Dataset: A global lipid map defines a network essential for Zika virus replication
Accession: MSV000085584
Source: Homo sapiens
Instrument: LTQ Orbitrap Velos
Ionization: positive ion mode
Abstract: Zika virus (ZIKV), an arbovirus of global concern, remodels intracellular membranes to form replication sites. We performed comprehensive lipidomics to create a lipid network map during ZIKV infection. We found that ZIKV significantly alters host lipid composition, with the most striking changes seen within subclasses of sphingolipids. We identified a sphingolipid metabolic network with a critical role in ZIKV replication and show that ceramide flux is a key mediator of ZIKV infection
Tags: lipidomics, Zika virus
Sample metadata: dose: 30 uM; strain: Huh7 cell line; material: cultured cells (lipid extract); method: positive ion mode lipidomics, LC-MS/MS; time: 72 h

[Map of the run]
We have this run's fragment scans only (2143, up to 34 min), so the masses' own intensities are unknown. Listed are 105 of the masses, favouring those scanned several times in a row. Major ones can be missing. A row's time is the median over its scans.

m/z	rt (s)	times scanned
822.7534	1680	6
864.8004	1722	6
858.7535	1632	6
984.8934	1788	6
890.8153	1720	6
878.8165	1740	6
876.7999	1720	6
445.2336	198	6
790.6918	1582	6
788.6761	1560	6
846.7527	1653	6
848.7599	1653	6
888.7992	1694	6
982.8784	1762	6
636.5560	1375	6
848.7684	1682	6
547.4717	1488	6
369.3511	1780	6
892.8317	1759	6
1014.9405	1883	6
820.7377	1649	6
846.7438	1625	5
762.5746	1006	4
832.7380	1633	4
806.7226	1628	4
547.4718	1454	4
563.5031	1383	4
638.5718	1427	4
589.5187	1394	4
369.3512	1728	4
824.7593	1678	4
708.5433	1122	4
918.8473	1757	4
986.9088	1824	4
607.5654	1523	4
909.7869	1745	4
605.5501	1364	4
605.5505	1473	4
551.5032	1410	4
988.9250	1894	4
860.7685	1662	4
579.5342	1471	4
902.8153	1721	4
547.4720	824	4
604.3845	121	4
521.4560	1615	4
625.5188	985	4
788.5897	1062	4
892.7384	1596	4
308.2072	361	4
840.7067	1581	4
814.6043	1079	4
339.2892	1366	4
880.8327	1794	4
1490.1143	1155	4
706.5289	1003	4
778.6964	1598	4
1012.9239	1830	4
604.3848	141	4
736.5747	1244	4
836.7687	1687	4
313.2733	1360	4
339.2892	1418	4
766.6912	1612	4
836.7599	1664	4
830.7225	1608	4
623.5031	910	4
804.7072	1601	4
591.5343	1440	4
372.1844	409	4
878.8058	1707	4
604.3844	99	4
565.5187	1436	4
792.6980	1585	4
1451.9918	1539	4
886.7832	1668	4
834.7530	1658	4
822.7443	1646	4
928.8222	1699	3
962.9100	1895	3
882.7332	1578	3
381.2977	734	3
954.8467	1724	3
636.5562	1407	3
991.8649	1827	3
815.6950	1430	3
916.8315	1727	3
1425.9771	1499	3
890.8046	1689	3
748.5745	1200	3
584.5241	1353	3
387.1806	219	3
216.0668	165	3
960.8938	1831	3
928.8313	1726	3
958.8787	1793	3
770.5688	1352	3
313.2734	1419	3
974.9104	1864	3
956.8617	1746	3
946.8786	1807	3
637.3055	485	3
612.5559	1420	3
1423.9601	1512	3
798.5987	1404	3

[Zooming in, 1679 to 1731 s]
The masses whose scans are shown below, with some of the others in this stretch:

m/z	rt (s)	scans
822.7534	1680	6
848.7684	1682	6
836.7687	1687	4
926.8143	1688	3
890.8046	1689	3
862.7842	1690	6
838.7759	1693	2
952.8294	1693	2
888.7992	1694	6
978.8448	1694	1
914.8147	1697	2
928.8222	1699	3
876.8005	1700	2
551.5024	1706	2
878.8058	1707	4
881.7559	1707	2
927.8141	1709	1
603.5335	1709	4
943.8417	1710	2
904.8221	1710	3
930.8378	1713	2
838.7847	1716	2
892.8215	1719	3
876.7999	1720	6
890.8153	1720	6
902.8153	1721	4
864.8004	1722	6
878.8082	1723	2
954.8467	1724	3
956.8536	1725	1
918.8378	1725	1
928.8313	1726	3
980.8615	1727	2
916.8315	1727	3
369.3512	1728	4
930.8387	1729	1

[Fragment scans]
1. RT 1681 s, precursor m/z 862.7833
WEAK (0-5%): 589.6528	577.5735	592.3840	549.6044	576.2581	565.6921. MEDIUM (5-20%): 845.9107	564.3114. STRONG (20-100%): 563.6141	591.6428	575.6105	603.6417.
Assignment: Best ion formula, uncertain: C54H104NO6+. Estimated probability 0.56.
Fragment ions:
563.6141 = C39H79O+
575.6105 = C40H79O+
591.6428 = C41H83O+
603.6417 = C42H83O+

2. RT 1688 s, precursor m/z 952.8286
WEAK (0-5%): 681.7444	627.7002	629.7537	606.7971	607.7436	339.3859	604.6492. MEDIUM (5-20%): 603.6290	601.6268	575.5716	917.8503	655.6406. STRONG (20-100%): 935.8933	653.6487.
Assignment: Best ion formula, uncertain: C61H110NO6+. This scan alone may not settle the call. Some main peaks are unassigned, so the spectrum may be mixed.

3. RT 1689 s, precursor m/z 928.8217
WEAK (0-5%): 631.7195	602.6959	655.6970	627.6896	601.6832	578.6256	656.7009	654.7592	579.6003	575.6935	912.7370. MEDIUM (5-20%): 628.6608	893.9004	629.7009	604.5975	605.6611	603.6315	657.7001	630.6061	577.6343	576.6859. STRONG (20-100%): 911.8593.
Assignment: Best ion formula, uncertain: C59H108NO6+. What was isolated is the M+2 isotope of that ion.

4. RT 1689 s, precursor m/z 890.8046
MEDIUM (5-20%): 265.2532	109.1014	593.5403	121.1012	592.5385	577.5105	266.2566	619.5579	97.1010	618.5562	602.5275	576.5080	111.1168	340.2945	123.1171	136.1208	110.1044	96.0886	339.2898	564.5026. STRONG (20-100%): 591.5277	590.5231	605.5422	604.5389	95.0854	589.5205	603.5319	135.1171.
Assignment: Best ion formula, uncertain: C56H106NO6+. What was isolated is the M+2 isotope of that ion.

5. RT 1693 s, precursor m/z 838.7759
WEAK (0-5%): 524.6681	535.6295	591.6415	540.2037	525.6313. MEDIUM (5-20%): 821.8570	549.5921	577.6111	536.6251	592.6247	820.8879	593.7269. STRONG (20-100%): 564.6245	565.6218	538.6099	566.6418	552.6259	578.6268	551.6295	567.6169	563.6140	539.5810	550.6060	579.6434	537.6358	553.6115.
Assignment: Composition C52H102NO6+; not identified further. What was isolated is the M+2 isotope of that ion.

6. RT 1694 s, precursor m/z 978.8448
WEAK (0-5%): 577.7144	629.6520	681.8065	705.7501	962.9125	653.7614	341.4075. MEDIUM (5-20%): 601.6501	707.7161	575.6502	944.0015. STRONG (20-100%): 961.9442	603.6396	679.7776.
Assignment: Best ion formula, uncertain: C63H112NO6+. This scan alone may not settle the call. Some main peaks are unassigned, so the spectrum may be mixed.

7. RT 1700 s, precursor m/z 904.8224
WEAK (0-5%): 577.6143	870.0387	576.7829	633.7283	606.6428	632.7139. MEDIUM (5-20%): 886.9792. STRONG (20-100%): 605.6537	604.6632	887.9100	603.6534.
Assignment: Composition C57H108NO6+; not identified further. What was isolated is the M+2 isotope of that ion.

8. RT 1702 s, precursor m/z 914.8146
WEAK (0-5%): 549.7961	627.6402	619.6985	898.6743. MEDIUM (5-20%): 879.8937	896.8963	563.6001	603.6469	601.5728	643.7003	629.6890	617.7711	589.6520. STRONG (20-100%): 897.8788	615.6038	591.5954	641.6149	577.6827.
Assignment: Best ion formula, uncertain: C58H108NO6+. Some main peaks are unassigned, so the spectrum may be mixed.

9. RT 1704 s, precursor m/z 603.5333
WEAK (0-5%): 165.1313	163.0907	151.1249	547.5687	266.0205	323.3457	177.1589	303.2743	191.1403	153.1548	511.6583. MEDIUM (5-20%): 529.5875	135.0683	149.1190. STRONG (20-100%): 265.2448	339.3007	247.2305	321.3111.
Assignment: Composition C39H71O4+; not identified further. This scan alone may not settle the call. Some main peaks are unassigned, so the spectrum may be mixed.

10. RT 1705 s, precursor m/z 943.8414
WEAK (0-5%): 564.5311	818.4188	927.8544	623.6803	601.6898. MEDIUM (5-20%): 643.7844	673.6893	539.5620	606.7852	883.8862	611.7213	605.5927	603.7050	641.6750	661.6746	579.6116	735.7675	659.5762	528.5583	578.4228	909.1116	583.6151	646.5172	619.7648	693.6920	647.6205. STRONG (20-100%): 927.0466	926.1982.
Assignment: Best ion formula, uncertain: C59H111N2O6+. This ion alone may not settle the call.

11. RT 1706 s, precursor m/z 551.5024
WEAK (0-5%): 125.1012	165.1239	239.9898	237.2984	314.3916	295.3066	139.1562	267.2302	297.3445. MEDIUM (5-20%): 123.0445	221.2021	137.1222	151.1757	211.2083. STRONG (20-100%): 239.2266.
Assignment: Composition C35H67O4+; not identified further. This scan alone may not settle the call.

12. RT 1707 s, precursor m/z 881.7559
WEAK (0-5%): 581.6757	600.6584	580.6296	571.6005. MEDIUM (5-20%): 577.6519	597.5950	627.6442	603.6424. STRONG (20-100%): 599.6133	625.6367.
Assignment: Ion C55H102NaO6+, likely [M+Na]+ of C55H102O6; structure open. Estimated probability 0.90. Likely class: Glycerolipids. This scan alone may not settle the call.
Fragment ions:
599.6133 = C42H79O+
603.6424 = C42H83O+

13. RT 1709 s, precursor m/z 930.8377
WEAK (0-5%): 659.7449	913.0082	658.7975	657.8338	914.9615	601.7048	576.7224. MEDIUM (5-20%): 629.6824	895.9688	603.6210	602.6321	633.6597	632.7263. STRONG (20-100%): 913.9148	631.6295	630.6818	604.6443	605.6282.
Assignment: Best ion formula, uncertain: C59H110NO6+. What was isolated is the M+2 isotope of that ion.

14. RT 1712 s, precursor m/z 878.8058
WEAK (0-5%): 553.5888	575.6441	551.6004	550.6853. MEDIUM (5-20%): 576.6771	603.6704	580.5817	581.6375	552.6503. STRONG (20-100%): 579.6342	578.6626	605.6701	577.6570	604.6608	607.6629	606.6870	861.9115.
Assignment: Best ion formula, uncertain: C55H106NO6+. Estimated probability 0.87. Likely class: Glycerolipids. What was isolated is the M+2 isotope of that ion.

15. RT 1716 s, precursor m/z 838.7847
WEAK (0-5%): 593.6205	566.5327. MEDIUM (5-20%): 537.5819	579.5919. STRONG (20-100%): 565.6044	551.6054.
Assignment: Best ion formula, uncertain: C52H104NO6+.

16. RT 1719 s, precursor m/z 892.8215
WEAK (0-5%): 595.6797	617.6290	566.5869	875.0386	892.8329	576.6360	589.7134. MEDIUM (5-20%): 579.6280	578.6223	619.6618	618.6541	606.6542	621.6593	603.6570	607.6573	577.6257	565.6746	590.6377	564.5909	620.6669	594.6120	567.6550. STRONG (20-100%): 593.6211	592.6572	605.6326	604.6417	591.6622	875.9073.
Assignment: Composition C56H108NO6+; not identified further. What was isolated is the M+2 isotope of that ion.

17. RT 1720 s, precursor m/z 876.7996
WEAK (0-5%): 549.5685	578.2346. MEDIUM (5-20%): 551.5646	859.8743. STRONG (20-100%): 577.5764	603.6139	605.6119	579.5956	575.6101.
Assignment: Composition C55H106NO6+; not identified further. This scan alone may not settle the call.

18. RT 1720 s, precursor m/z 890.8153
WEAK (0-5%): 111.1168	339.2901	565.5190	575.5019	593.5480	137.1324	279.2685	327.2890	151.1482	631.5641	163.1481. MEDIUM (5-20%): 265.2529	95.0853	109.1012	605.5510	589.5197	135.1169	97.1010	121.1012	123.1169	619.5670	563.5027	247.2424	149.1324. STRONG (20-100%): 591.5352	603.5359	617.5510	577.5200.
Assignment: triacylglycerol; TG 53:2; C56H104O6; [M+NH4]+.
Fragment ions:
95.0853 = C7H11+
97.1010 = C7H13+
109.1012 = C8H13+
111.1168 = C8H15+
121.1012 = C9H13+
123.1169 = C9H15+
135.1169 = C10H15+
149.1324 = C11H17+
247.2424 = C18H31+
265.2529 = C18H33O+
339.2901 = C21H39O3+
563.5027 = C36H67O4+
577.5200 = C37H69O4+
589.5197 = C38H69O4+
591.5352 = C38H71O4+
603.5359 = C39H71O4+
605.5510 = C39H73O4+
617.5510 = C40H73O4+
619.5670 = C40H75O4+

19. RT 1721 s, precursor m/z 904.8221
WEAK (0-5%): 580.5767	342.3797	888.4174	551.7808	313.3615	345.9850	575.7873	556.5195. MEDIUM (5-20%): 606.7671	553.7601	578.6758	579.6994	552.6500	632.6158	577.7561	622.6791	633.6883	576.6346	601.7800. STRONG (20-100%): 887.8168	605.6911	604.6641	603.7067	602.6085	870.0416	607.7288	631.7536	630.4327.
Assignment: Best ion formula, uncertain: C57H108NO6+. What was isolated is the M+2 isotope of that ion.

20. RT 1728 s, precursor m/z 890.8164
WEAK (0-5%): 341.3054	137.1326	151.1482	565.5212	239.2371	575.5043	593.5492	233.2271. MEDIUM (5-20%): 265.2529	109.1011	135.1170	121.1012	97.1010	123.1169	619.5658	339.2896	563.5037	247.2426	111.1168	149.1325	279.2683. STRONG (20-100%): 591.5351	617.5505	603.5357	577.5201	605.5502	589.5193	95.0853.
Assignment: Level 3: TG 53:2 | C56H104O6 | [M+NH4]+.
Fragment ions:
95.0853 = C7H11+
97.1010 = C7H13+
109.1011 = C8H13+
111.1168 = C8H15+
121.1012 = C9H13+
123.1169 = C9H15+
135.1170 = C10H15+
137.1326 = C10H17+
149.1325 = C11H17+
151.1482 = C11H19+
247.2426 = C18H31+
265.2529 = C18H33O+
279.2683 = C19H35O+
339.2896 = C21H39O3+
341.3054 = C21H41O3+
563.5037 = C36H67O4+
565.5212 = C36H69O4+
577.5201 = C37H69O4+
589.5193 = C38H69O4+
591.5351 = C38H71O4+
603.5357 = C39H71O4+
605.5502 = C39H73O4+
617.5505 = C40H73O4+
619.5658 = C40H75O4+

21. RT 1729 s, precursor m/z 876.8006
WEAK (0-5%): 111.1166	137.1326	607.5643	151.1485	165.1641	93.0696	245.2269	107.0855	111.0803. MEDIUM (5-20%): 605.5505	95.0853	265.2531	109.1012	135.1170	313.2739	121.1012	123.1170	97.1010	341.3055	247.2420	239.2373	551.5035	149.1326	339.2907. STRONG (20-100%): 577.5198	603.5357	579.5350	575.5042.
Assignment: Level 3: TG 52:2 | C55H102O6 | [M+NH4]+.
Fragment ions:
95.0853 = C7H11+
97.1010 = C7H13+
109.1012 = C8H13+
111.1166 = C8H15+
121.1012 = C9H13+
123.1170 = C9H15+
135.1170 = C10H15+
137.1326 = C10H17+
149.1326 = C11H17+
239.2373 = C16H31O+
247.2420 = C18H31+
265.2531 = C18H33O+
313.2739 = C19H37O3+
339.2907 = C21H39O3+
341.3055 = C21H41O3+
551.5035 = C35H67O4+
575.5042 = C37H67O4+
577.5198 = C37H69O4+
579.5350 = C37H71O4+
603.5357 = C39H71O4+
605.5505 = C39H73O4+
607.5643 = C39H75O4+

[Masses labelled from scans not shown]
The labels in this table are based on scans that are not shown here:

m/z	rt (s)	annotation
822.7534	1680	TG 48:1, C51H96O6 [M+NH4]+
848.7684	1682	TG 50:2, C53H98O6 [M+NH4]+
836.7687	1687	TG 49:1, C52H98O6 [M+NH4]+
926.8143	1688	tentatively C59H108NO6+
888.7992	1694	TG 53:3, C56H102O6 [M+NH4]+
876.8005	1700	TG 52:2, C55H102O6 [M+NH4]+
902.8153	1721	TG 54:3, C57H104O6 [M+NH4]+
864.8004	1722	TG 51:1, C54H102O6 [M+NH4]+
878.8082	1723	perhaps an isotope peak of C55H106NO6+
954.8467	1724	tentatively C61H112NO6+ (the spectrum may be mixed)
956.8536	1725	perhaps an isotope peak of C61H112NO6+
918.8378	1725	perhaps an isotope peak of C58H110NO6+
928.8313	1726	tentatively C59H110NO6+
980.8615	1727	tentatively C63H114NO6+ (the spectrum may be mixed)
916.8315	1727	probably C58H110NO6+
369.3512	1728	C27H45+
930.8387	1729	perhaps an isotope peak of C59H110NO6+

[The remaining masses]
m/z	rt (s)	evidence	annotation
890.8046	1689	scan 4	perhaps an isotope peak of C56H106NO6+
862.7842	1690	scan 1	tentatively C54H104NO6+
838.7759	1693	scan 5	perhaps an isotope peak of C52H102NO6+
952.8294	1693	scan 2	tentatively C61H110NO6+ (the spectrum may be mixed)
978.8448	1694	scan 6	tentatively C63H112NO6+ (the spectrum may be mixed)
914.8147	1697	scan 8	tentatively C58H108NO6+ (the spectrum may be mixed)
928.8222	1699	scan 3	perhaps an isotope peak of C59H108NO6+
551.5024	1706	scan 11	probably C35H67O4+
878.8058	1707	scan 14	perhaps an isotope peak of C55H106NO6+
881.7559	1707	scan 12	probably C55H102O6 [M+Na]+
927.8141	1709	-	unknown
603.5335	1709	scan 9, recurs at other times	probably C39H71O4+ (the spectrum may be mixed) (perhaps background, or a peak's tail)
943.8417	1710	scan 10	tentatively C59H111N2O6+
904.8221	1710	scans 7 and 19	perhaps an isotope peak of C57H108NO6+
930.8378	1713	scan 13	perhaps an isotope peak of C59H110NO6+
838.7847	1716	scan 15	tentatively C52H104NO6+
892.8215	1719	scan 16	perhaps an isotope peak of C56H108NO6+
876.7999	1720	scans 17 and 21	TG 52:2, C55H102O6 [M+NH4]+
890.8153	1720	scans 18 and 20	TG 53:2, C56H104O6 [M+NH4]+